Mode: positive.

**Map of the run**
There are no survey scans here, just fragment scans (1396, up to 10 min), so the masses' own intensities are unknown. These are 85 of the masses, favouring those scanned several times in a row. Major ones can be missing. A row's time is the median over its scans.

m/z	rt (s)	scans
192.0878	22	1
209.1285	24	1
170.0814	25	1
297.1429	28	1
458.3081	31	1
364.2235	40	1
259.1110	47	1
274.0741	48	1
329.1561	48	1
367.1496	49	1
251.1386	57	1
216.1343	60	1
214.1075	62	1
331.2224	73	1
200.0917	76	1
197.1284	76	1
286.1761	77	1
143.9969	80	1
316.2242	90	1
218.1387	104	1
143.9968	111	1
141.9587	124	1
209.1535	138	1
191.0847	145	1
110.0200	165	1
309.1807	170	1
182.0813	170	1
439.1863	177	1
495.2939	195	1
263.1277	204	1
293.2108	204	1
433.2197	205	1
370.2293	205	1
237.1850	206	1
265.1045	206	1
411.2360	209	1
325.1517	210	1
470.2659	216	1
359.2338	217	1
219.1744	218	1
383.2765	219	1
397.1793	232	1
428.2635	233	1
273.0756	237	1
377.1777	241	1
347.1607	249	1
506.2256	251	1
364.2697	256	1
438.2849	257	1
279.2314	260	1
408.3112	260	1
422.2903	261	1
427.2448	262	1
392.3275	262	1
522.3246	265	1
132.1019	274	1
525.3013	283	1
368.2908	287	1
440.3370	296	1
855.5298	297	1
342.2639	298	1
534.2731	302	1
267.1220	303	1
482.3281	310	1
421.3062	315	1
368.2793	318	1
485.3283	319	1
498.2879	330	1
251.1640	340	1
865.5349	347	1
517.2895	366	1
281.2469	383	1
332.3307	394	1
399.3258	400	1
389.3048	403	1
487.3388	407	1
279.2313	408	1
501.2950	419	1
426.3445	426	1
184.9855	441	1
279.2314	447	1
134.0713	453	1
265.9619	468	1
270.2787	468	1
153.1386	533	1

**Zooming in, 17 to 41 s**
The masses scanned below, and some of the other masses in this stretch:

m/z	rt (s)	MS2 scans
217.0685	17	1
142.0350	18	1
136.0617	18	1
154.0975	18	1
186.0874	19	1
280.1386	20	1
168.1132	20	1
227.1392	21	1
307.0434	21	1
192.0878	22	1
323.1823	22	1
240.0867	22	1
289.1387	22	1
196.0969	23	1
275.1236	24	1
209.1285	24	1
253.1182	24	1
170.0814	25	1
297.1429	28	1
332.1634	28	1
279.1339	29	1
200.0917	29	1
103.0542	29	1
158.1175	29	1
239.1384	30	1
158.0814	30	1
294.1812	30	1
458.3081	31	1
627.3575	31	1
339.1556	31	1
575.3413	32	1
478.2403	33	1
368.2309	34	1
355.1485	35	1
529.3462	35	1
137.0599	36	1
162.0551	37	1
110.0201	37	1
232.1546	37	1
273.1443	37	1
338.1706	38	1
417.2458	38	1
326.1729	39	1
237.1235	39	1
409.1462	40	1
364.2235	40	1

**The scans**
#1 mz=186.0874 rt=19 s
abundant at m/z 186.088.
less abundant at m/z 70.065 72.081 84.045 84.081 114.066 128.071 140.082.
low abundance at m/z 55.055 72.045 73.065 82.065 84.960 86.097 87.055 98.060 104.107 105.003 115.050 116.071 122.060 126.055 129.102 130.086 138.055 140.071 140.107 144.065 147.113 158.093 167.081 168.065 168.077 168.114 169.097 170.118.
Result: Composition C7H12N3O3+; not identified further. Estimated probability 0.97.
Assigned peaks:
- 55.055: C4H7+ (C3H5N3O3 lost)
- 70.065: C4H8N+ (C3H4N2O3 lost)
- 72.045: C3H6NO+ (C4H6N2O2 lost)
- 72.081: C4H10N+ (C3H2N2O3 lost)
- 73.065: C4H9O+ (C3H3N3O2 lost)
- 82.065: C5H8N+ (C2H4N2O3 lost)
- 84.045: C4H6NO+ (C3H6N2O2 lost)
- 84.081: C5H10N+ (C2H2N2O3 lost)
- 86.097: C5H12N+ (C2N2O3 lost)
- 87.055: C3H7N2O+ (C4H5NO2 lost)
- 98.060: C5H8NO+ (C2H4N2O2 lost)
- 114.066: C4H8N3O+ (C3H4O2 lost)
- 115.050: C4H7N2O2+ (C3H5NO lost)
- 126.055: C6H8NO2+ (CH4N2O lost)
- 128.071: C6H10NO2+ (CH2N2O lost)
- 130.086: C6H12NO2+ (CN2O lost)
- 140.082: C6H10N3O+ (CH2O2 lost)
- 144.065: C6H10NO3+ (CH2N2 lost)
- 158.093: C6H12N3O2+ (CO lost)
- 168.077: C7H10N3O2+ (H2O lost)
- 186.088: precursor

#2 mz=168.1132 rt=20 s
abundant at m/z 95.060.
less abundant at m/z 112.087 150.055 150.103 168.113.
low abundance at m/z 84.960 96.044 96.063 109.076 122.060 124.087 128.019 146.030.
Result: C8H13N3O, [M+H]+, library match (level 2). SMILES CCC(=O)NCCc1c[nH]cn1.
Assigned peaks:
- 95.060: C5H7N2+ (*CCc1c[nH]cn1)
- 96.044: C5H6NO+ (C3H8N2 lost)
- 109.076: C6H9N2+ (C2H5NO lost)
- 112.087: C5H10N3+ (*NCCc1c[nH]cn1)
- 122.060: C7H8NO+ (CH6N2 lost)
- 124.087: C6H10N3+ (C2H4O lost)
- 150.103: C8H12N3+ (H2O lost)
- 168.113: precursor

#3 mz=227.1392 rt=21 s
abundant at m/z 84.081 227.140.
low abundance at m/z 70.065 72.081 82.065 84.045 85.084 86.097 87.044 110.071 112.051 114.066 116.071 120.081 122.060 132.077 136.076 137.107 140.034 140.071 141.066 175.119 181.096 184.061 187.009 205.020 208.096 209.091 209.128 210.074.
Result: C11H19N2O3+; most likely C11H18N2O3 as [M+H]+. No structure assigned. Estimated probability 0.95. Class: Carboxylic acids and derivatives.
Assigned peaks:
- 70.065: C4H8N+ (C7H11NO3 lost)
- 84.081: C5H10N+ (C6H9NO3 lost)
- 87.044: C4H7O2+ (C7H12N2O lost)
- 116.071: C5H10NO2+ (C6H9NO lost)
- 120.081: C8H10N+ (C3H9NO3 lost)
- 209.128: C11H17N2O2+ (H2O lost)
- 227.140: precursor

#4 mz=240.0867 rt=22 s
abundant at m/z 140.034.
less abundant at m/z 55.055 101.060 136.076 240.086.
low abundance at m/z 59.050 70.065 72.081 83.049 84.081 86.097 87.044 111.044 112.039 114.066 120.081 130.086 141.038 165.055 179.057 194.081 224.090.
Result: C11H14NO5+; most likely C11H13NO5 as [M+H]+. No structure assigned. Estimated probability 0.96. Class: Pyridines and derivatives.
Assigned peaks:
- 55.055: C4H7+ (C7H7NO5 lost)
- 83.049: C5H7O+ (C6H7NO4 lost)
- 84.081: C5H10N+ (C6H4O5 lost)
- 101.060: C5H9O2+ (C6H5NO3 lost)
- 112.039: C5H6NO2+ (C6H8O3 lost)
- 136.076: C8H10NO+ (C3H4O4 lost)
- 140.034: C6H6NO3+ (C5H8O2 lost)
- 194.081: C10H12NO3+ (CH2O2 lost)
- 240.086: precursor

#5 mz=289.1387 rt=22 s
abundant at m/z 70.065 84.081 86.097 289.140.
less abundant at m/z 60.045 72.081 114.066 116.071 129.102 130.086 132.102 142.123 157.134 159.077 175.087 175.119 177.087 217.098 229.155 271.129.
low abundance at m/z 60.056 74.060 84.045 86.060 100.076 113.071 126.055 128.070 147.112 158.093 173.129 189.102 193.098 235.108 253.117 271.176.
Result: C12H21N2O6+; most likely C12H20N2O6 as [M+H]+. No structure assigned. Estimated probability 0.71.
Chance of each structure for C12H20N2O6 [M+H]+:
- 10% 4-[6-(2,3,4-trihydroxybutyl)pyrazin-2-yl]butane-1,2,3-triol, OCC(O)C(O)Cc1cncc(CC(O)C(O)CO)n1
- 5% 4-[5-(2,3,4-trihydroxybutyl)pyrazin-2-yl]butane-1,2,3-triol, OCC(O)C(O)Cc1cnc(CC(O)C(O)CO)cn1 (in silico)
- 5% 1-[5-(3,4-dihydroxybutyl)pyrazin-2-yl]butane-1,2,3,4-tetrol, OCC(O)CCc1cnc(C(O)C(O)C(O)CO)cn1
- 4% OCC(O)CC(O)c1cnc(CC(O)C(O)CO)cn1
- 76% other
Assigned peaks:
- 60.045: C2H6NO+
- 70.065: C4H8N+
- 72.081: C4H10N+
- 74.060: C3H8NO+
- 84.045: C4H6NO+
- 84.081: C5H10N+
- 86.060: C4H8NO+
- 86.097: C5H12N+
- 100.076: C5H10NO+ (C7H11NO5 lost)
- 113.071: C5H9N2O+ (C7H12O5 lost)
- 116.071: C5H10NO2+ (C7H11NO4 lost)
- 126.055: C6H8NO2+ (C6H13NO4 lost)
- 128.070: C6H10NO2+ (C6H11NO4 lost)
- 129.102: C6H13N2O+ (C6H8O5 lost)
- 130.086: C6H12NO2+ (C6H9NO4 lost)
- 132.102: C6H14NO2+ (C6H7NO4 lost)
- 142.123: C8H16NO+ (C4H5NO5 lost)
- 147.112: C6H15N2O2+ (C6H6O4 lost)
- 157.134: C8H17N2O+ (C4H4O5 lost)
- 159.077: C6H11N2O3+ (C6H10O3 lost)
- 173.129: C8H17N2O2+ (C4H4O4 lost)
- 175.087: C10H11N2O+
- 177.087: C6H13N2O4+ (C6H8O2 lost)
- 189.102: C11H13N2O+
- 193.098: C10H13N2O2+
- 217.098: C12H13N2O2+
- 235.108: C12H15N2O3+ (3 H2O lost)
- 253.117: C12H17N2O4+ (2 H2O lost)
- 271.129: C12H19N2O5+ (H2O lost)
- 289.140: precursor

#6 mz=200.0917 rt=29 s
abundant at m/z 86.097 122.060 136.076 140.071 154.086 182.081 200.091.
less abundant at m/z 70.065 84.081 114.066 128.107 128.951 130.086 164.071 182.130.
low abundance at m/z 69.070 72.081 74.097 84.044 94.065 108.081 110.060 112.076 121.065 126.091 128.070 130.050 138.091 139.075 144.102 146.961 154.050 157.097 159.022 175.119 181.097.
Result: C9H14NO4+; most likely C9H13NO4 as [M+H]+. No structure assigned. Estimated probability 0.71.
Assigned peaks:
- 69.070: C5H9+ (C4H5NO4 lost)
- 70.065: C4H8N+ (C5H6O4 lost)
- 72.081: C4H10N+ (C5H4O4 lost)
- 84.044: C4H6NO+ (C5H8O3 lost)
- 84.081: C5H10N+ (C4H4O4 lost)
- 86.097: C5H12N+ (C4H2O4 lost)
- 94.065: C6H8N+ (C3H6O4 lost)
- 108.081: C7H10N+ (C2H4O4 lost)
- 110.060: C6H8NO+ (C3H6O3 lost)
- 112.076: C6H10NO+ (C3H4O3 lost)
- 121.065: C8H9O+ (CH5NO3 lost)
- 122.060: C7H8NO+ (C2H6O3 lost)
- 126.091: C7H12NO+ (C2H2O3 lost)
- 128.070: C6H10NO2+ (C3H4O2 lost)
- 128.107: C7H14NO+ (C2O3 lost)
- 130.050: C5H8NO3+ (C4H6O lost)
- 130.086: C6H12NO2+ (C3H2O2 lost)
- 136.076: C8H10NO+ (CH2O2 + H2O lost)
- 138.091: C8H12NO+ (CH2O3 lost)
- 139.075: C8H11O2+ (CH3NO2 lost)
- 140.071: C7H10NO2+ (C2H4O2 lost)
- 144.102: C7H14NO2+ (C2O2 lost)
- 154.050: C7H8NO3+ (C2H6O lost)
- 154.086: C8H12NO2+ (CH2O2 lost)
- 164.071: C9H10NO2+ (2 H2O lost)
- 182.081: C9H12NO3+ (H2O lost)
- 200.091: precursor

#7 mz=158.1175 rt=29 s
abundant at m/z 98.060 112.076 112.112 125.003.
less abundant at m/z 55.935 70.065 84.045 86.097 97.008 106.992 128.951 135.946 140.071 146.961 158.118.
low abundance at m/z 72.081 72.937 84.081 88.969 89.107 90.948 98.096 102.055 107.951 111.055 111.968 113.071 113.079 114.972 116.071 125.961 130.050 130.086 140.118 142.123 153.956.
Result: Composition C8H16NO2+; not identified further. Estimated probability 1.00.
Assigned peaks:
- 70.065: C4H8N+ (C4H8O2 lost)
- 72.081: C4H10N+ (C4H6O2 lost)
- 84.045: C4H6NO+ (C4H10O lost)
- 84.081: C5H10N+ (C3H6O2 lost)
- 86.097: C5H12N+ (C3H4O2 lost)
- 98.060: C5H8NO+ (C3H8O lost)
- 98.096: C6H12N+ (C2H4O2 lost)
- 112.076: C6H10NO+ (C2H6O lost)
- 112.112: C7H14N+ (CH2O2 lost)
- 116.071: C5H10NO2+ (C3H6 lost)
- 130.086: C6H12NO2+ (C2H4 lost)
- 158.118: precursor

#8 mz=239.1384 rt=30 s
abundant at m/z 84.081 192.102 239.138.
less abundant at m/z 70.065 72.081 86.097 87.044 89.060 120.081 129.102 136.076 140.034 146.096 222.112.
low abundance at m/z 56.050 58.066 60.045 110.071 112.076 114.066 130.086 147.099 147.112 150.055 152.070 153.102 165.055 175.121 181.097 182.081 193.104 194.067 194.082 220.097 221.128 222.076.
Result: Tentative composition C12H19N2O3+. Estimated probability 0.84.
Assigned peaks:
- 56.050: C3H6N+ (C9H13NO3 lost)
- 58.066: C3H8N+ (C9H11NO3 lost)
- 60.045: C2H6NO+ (C10H13NO2 lost)
- 70.065: C4H8N+ (C8H11NO3 lost)
- 72.081: C4H10N+ (C8H9NO3 lost)
- 84.081: C5H10N+ (C7H9NO3 lost)
- 86.097: C5H12N+ (C7H7NO3 lost)
- 87.044: C4H7O2+ (C8H12N2O lost)
- 112.076: C6H10NO+ (C6H9NO2 lost)
- 120.081: C8H10N+ (C4H9NO3 lost)
- 129.102: C6H13N2O+ (C6H6O2 lost)
- 130.086: C6H12NO2+ (C6H7NO lost)
- 136.076: C8H10NO+ (C4H9NO2 lost)
- 140.034: C6H6NO3+ (C6H13N lost)
- 146.096: C10H12N+ (C2H7NO3 lost)
- 147.112: C6H15N2O2+ (C6H4O lost)
- 150.055: C8H8NO2+ (C4H11NO lost)
- 152.070: C8H10NO2+ (C4H9NO lost)
- 153.102: C8H13N2O+ (C4H6O2 lost)
- 165.055: C9H9O3+ (C3H10N2 lost)
- 181.097: C9H13N2O2+ (C3H6O lost)
- 182.081: C9H12NO3+ (C3H7N lost)
- 192.102: C11H14NO2+ (CH5NO lost)
- 194.082: C10H12NO3+ (C2H7N lost)
- 221.128: C12H17N2O2+ (H2O lost)
- 222.112: C12H16NO3+ (NH3 lost)
- 239.138: precursor

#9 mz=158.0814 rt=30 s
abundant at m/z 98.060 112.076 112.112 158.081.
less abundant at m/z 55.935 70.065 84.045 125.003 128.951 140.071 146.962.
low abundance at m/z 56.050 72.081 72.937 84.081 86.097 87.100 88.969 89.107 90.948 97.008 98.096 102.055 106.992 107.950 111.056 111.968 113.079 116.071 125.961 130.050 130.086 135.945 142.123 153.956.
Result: Composition C7H12NO3+; not identified further. Estimated probability 0.97.
Assigned peaks:
- 70.065: C4H8N+ (C3H4O3 lost)
- 72.081: C4H10N+ (C3H2O3 lost)
- 84.045: C4H6NO+ (C3H6O2 lost)
- 84.081: C5H10N+ (C2H2O3 lost)
- 86.097: C5H12N+ (C2O3 lost)
- 98.060: C5H8NO+ (C2H4O2 lost)
- 112.076: C6H10NO+ (CH2O2 lost)
- 116.071: C5H10NO2+ (C2H2O lost)
- 130.086: C6H12NO2+ (CO lost)
- 140.071: C7H10NO2+ (H2O lost)
- 158.081: precursor

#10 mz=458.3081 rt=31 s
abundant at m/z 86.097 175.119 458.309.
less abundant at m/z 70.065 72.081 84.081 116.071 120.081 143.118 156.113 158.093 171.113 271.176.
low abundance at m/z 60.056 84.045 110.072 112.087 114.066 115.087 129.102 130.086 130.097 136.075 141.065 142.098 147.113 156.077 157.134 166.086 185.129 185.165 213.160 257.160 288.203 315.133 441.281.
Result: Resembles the [M+H]+ spectrum of leucylisoleucylarginine (CCC(C)C(NC(=O)C(N)CC(C)C)C(=O)NC(CCCN=C(N)N)C(=O)O, m/z 401.2871); the precursor differs by +C2H3NO. So [M+H]+ of C20H39N7O5. Treat the relationship as a lead only.
Assigned peaks:
- 70.065: C4H8N+
- 72.081: C4H10N+
- 84.045: C4H6NO+
- 84.081: C5H10N+
- 86.097: C5H12N+
- 110.072: C5H8N3+
- 112.087: C5H10N3+
- 114.066: C4H8N3O+
- 115.087: C5H11N2O+
- 116.071: C5H10NO2+
- 120.081: C8H10N+
- 129.102: C6H13N2O+
- 130.086: C6H12NO2+
- 130.097: C5H12N3O+
- 141.065: C6H9N2O2+
- 143.118: C7H15N2O+
- 147.113: C6H15N2O2+
- 156.077: C6H10N3O2+
- 156.113: C7H14N3O+
- 158.093: C6H12N3O2+
- 166.086: C9H12NO2+
- 175.119: C6H15N4O2+
- 271.176: C12H23N4O3+ (C8H17N3O2 lost)
- 288.203: C12H26N5O3+ (C8H14N2O2 lost)
- 441.281: C20H37N6O5+ (NH3 lost)
- 458.309: precursor

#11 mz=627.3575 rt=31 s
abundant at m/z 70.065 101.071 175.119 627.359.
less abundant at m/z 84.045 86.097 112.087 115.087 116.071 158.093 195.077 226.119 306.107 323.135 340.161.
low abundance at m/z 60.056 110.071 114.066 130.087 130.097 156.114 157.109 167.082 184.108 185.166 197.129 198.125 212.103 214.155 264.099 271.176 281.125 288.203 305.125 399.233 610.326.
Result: C26H47N10O8+; most likely C26H46N10O8 as [M+H]+. No structure assigned. Estimated probability 0.99. Class: Polypeptides.
Assigned peaks:
- 70.065: C4H8N+
- 84.045: C4H6NO+
- 86.097: C5H12N+
- 101.071: C4H9N2O+
- 112.087: C5H10N3+
- 115.087: C5H11N2O+
- 116.071: C5H10NO2+
- 130.097: C5H12N3O+
- 156.114: C7H14N3O+
- 158.093: C6H12N3O2+
- 175.119: C6H15N4O2+
- 184.108: C8H14N3O2+
- 195.077: C9H11N2O3+
- 197.129: C10H17N2O2+
- 212.103: C9H14N3O3+
- 226.119: C10H16N3O3+
- 288.203: C12H26N5O3+
- 627.359: precursor

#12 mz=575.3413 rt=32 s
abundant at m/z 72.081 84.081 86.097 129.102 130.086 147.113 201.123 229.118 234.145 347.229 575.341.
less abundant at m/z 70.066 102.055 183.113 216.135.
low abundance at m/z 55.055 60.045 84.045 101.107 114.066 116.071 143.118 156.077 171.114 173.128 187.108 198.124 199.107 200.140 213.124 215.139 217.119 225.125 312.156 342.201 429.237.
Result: C25H47N6O9+; most likely C25H46N6O9 as [M+H]+. No structure assigned. Estimated probability 0.99. Class: Carboxylic acids and derivatives.
Chance of each structure for C25H46N6O9 [M+H]+:
- 13% CCC(C)C(NC(=O)C(CCC(=O)O)NC(=O)C(N)C(C)C)C(=O)NC(CO)C(=O)NC(CCCCN)C(=O)O (in silico)
- 87% other
Assigned peaks:
- 70.066: C4H8N+
- 72.081: C4H10N+
- 84.045: C4H6NO+
- 84.081: C5H10N+
- 86.097: C5H12N+
- 101.107: C5H13N2+
- 102.055: C4H8NO2+
- 129.102: C6H13N2O+
- 130.086: C6H12NO2+
- 147.113: C6H15N2O2+
- 156.077: C6H10N3O2+
- 171.114: C8H15N2O2+
- 173.128: C8H17N2O2+
- 183.113: C9H15N2O2+
- 198.124: C9H16N3O2+
- 199.107: C9H15N2O3+
- 200.140: C9H18N3O2+
- 201.123: C9H17N2O3+
- 215.139: C10H19N2O3+
- 216.135: C9H18N3O3+
- 229.118: C10H17N2O4+
- 234.145: C9H20N3O4+
- 347.229: C15H31N4O5+
- 575.341: precursor

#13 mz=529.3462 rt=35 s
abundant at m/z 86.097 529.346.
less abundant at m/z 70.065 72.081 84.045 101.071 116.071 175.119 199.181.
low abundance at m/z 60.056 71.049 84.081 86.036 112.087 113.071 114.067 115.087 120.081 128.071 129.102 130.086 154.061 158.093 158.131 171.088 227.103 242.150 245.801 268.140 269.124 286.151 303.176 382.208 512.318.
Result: C23H45N8O6+; most likely C23H44N8O6 as [M+H]+. No structure assigned. Estimated probability 0.95. Class: Polypeptides.
Assigned peaks:
- 70.065: C4H8N+
- 71.049: C4H7O+
- 72.081: C4H10N+
- 84.045: C4H6NO+
- 84.081: C5H10N+
- 86.097: C5H12N+
- 101.071: C4H9N2O+
- 112.087: C5H10N3+
- 114.067: C4H8N3O+
- 115.087: C5H11N2O+
- 116.071: C5H10NO2+
- 120.081: C8H10N+
- 129.102: C6H13N2O+
- 130.086: C6H12NO2+
- 154.061: C6H8N3O2+
- 158.093: C6H12N3O2+
- 171.088: C6H11N4O2+
- 175.119: C6H15N4O2+
- 199.181: C11H23N2O+
- 242.150: C11H20N3O3+
- 268.140: C11H18N5O3+
- 269.124: C11H17N4O4+
- 286.151: C11H20N5O4+
- 382.208: C17H28N5O5+ (C6H17N3O lost)
- 512.318: C23H42N7O6+ (NH3 lost)
- 529.346: precursor

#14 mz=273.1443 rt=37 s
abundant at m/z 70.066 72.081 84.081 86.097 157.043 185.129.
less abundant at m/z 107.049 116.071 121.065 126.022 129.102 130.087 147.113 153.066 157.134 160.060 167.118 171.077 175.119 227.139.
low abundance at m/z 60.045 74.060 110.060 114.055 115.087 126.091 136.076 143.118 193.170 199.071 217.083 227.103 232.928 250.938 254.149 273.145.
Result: C12H21N2O5+; most likely C12H20N2O5 as [M+H]+. No structure assigned. Estimated probability 0.91. Class: Carboxylic acids and derivatives.
Assigned peaks:
- 60.045: C2H6NO+
- 70.066: C4H8N+
- 72.081: C4H10N+
- 74.060: C3H8NO+ (C9H13NO4 lost)
- 84.081: C5H10N+ (C7H11NO5 lost)
- 86.097: C5H12N+ (C7H9NO5 lost)
- 107.049: C7H7O+ (C5H14N2O4 lost)
- 110.060: C6H8NO+ (C6H13NO4 lost)
- 114.055: C5H8NO2+ (C7H13NO3 lost)
- 115.087: C5H11N2O+ (C7H10O4 lost)
- 116.071: C5H10NO2+ (C7H11NO3 lost)
- 121.065: C8H9O+ (C4H12N2O4 lost)
- 126.091: C7H12NO+ (C5H9NO4 lost)
- 129.102: C6H13N2O+ (C6H8O4 lost)
- 130.087: C6H12NO2+ (C6H9NO3 lost)
- 136.076: C8H10NO+ (C4H11NO4 lost)
- 143.118: C7H15N2O+ (C5H6O4 lost)
- 147.113: C6H15N2O2+ (C6H6O3 lost)
- 153.066: C7H9N2O2+ (C5H12O3 lost)
- 157.134: C8H17N2O+ (C4H4O4 lost)
- 160.060: C6H10NO4+ (C6H11NO lost)
- 167.118: C9H15N2O+ (C3H6O4 lost)
- 171.077: C7H11N2O3+ (C5H10O2 lost)
- 185.129: C9H17N2O2+ (C3H4O3 lost)
- 199.071: C8H11N2O4+ (C4H10O lost)
- 217.083: C8H13N2O5+ (C4H8 lost)
- 227.103: C10H15N2O4+ (C2H6O lost)
- 227.139: C11H19N2O3+ (CH2O2 lost)
- 273.145: precursor

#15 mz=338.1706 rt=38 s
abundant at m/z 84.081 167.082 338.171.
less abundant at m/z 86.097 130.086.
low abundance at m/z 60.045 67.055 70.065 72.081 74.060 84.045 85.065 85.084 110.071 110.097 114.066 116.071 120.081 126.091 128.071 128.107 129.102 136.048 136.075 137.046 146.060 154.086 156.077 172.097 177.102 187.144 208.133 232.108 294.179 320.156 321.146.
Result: Tentative composition C16H24N3O5+. Estimated probability 0.72.
Assigned peaks:
- 60.045: C2H6NO+
- 70.065: C4H8N+
- 72.081: C4H10N+
- 84.081: C5H10N+
- 85.065: C5H9O+
- 86.097: C5H12N+
- 110.071: C5H8N3+
- 114.066: C4H8N3O+
- 116.071: C5H10NO2+
- 120.081: C8H10N+
- 126.091: C7H12NO+
- 129.102: C6H13N2O+
- 130.086: C6H12NO2+
- 167.082: C8H11N2O2+ (C8H13NO3 lost)
- 172.097: C8H14NO3+ (C8H10N2O2 lost)
- 177.102: C10H13N2O+ (C6H11NO4 lost)
- 232.108: C12H14N3O2+ (C4H10O3 lost)
- 338.171: precursor

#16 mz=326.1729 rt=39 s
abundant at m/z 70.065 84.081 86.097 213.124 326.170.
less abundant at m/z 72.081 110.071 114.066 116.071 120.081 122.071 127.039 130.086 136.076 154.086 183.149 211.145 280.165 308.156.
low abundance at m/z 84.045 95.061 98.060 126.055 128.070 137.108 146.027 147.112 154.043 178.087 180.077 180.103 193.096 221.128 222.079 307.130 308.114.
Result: Small ions: 154.086 C8H12NO2+, 147.112 C6H15N2O2+, 136.076 C8H10NO+, 127.039 C6H7O3+, 126.055 C6H8NO2+, 120.081 C8H10N+, 116.071 C5H10NO2+, 114.066 C4H8N3O+, 110.071 C5H8N3+, 95.061 C5H7N2+, 86.097 C5H12N+, 84.081 C5H10N+, 84.045 C4H6NO+, 72.081 C4H10N+, 70.065 C4H8N+. Commonly read as 136.076 (tyrosine immonium), 120.081 (phenylalanine immonium), 110.071 (histidine immonium), though other structures fit. Candidate ion formulas, none certain: C12H28N3O5S+ 0.11.

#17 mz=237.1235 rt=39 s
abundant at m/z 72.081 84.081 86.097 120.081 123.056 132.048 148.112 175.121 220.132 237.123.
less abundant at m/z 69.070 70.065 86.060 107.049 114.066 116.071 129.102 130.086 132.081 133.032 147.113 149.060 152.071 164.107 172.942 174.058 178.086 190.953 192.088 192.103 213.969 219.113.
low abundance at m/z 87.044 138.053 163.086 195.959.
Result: Composition C12H17N2O3+; not identified further. Estimated probability 0.95.
Assigned peaks:
- 69.070: C5H9+ (C7H8N2O3 lost)
- 70.065: C4H8N+ (C8H9NO3 lost)
- 72.081: C4H10N+ (C8H7NO3 lost)
- 84.081: C5H10N+ (C7H7NO3 lost)
- 86.060: C4H8NO+ (C8H9NO2 lost)
- 86.097: C5H12N+ (C7H5NO3 lost)
- 87.044: C4H7O2+ (C8H10N2O lost)
- 107.049: C7H7O+ (C5H10N2O2 lost)
- 116.071: C5H10NO2+ (C7H7NO lost)
- 120.081: C8H10N+ (C4H7NO3 lost)
- 123.056: C6H7N2O+ (C6H10O2 lost)
- 129.102: C6H13N2O+ (C6H4O2 lost)
- 130.086: C6H12NO2+ (C6H5NO lost)
- 132.081: C9H10N+ (C3H7NO3 lost)
- 148.112: C10H14N+ (C2H3NO3 lost)
- 149.060: C9H9O2+ (C3H8N2O lost)
- 152.071: C8H10NO2+ (C4H7NO lost)
- 163.086: C9H11N2O+ (C3H6O2 lost)
- 164.107: C10H14NO+ (C2H3NO2 lost)
- 178.086: C10H12NO2+ (C2H5NO lost)
- 192.103: C11H14NO2+ (CH3NO lost)
- 219.113: C12H15N2O2+ (H2O lost)
- 237.123: precursor

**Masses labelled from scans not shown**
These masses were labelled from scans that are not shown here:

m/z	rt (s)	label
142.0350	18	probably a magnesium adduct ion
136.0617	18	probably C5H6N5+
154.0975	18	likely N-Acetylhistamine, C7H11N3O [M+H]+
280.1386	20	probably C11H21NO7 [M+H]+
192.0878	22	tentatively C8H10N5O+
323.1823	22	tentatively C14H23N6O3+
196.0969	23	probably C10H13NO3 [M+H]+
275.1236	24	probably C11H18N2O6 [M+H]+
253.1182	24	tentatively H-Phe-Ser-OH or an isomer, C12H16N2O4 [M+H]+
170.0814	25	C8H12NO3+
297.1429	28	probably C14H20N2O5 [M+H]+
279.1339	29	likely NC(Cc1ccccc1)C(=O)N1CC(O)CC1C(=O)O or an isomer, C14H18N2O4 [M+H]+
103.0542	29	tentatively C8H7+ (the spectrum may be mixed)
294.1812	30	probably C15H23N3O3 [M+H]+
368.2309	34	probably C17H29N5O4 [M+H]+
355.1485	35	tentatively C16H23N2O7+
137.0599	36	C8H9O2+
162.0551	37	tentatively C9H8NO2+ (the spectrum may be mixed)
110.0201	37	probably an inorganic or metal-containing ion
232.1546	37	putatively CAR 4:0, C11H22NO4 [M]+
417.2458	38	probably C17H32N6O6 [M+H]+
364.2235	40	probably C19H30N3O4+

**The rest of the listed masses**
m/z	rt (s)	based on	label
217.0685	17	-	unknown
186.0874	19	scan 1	C7H12N3O3+
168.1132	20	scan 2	putatively CCC(=O)NCCc1c[nH]cn1, C8H13N3O [M+H]+
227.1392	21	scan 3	probably C11H18N2O3 [M+H]+
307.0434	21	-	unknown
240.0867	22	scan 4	probably C11H13NO5 [M+H]+
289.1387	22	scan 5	probably C12H20N2O6 [M+H]+
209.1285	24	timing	probably [M+H-H2O]+ of the molecule that gives 227.1392 (C11H18N2O3)
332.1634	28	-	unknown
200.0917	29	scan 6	probably C9H13NO4 [M+H]+
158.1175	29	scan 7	C8H16NO2+
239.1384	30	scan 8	tentatively C12H19N2O3+
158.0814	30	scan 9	C7H12NO3+
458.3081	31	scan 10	probably C20H39N7O5 [M+H]+
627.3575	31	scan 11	probably C26H46N10O8 [M+H]+
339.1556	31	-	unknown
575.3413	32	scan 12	probably C25H46N6O9 [M+H]+
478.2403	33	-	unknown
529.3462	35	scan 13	probably C23H44N8O6 [M+H]+
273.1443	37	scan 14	probably C12H20N2O5 [M+H]+
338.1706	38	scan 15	tentatively C16H24N3O5+
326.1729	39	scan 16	unknown
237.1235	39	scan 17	C12H17N2O3+
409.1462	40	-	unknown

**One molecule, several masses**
- At 21 s, 2 masses probably come from one molecule, C11H18N2O3: 227.1392 [M+H]+ and 209.1285 [M+H-H2O]+.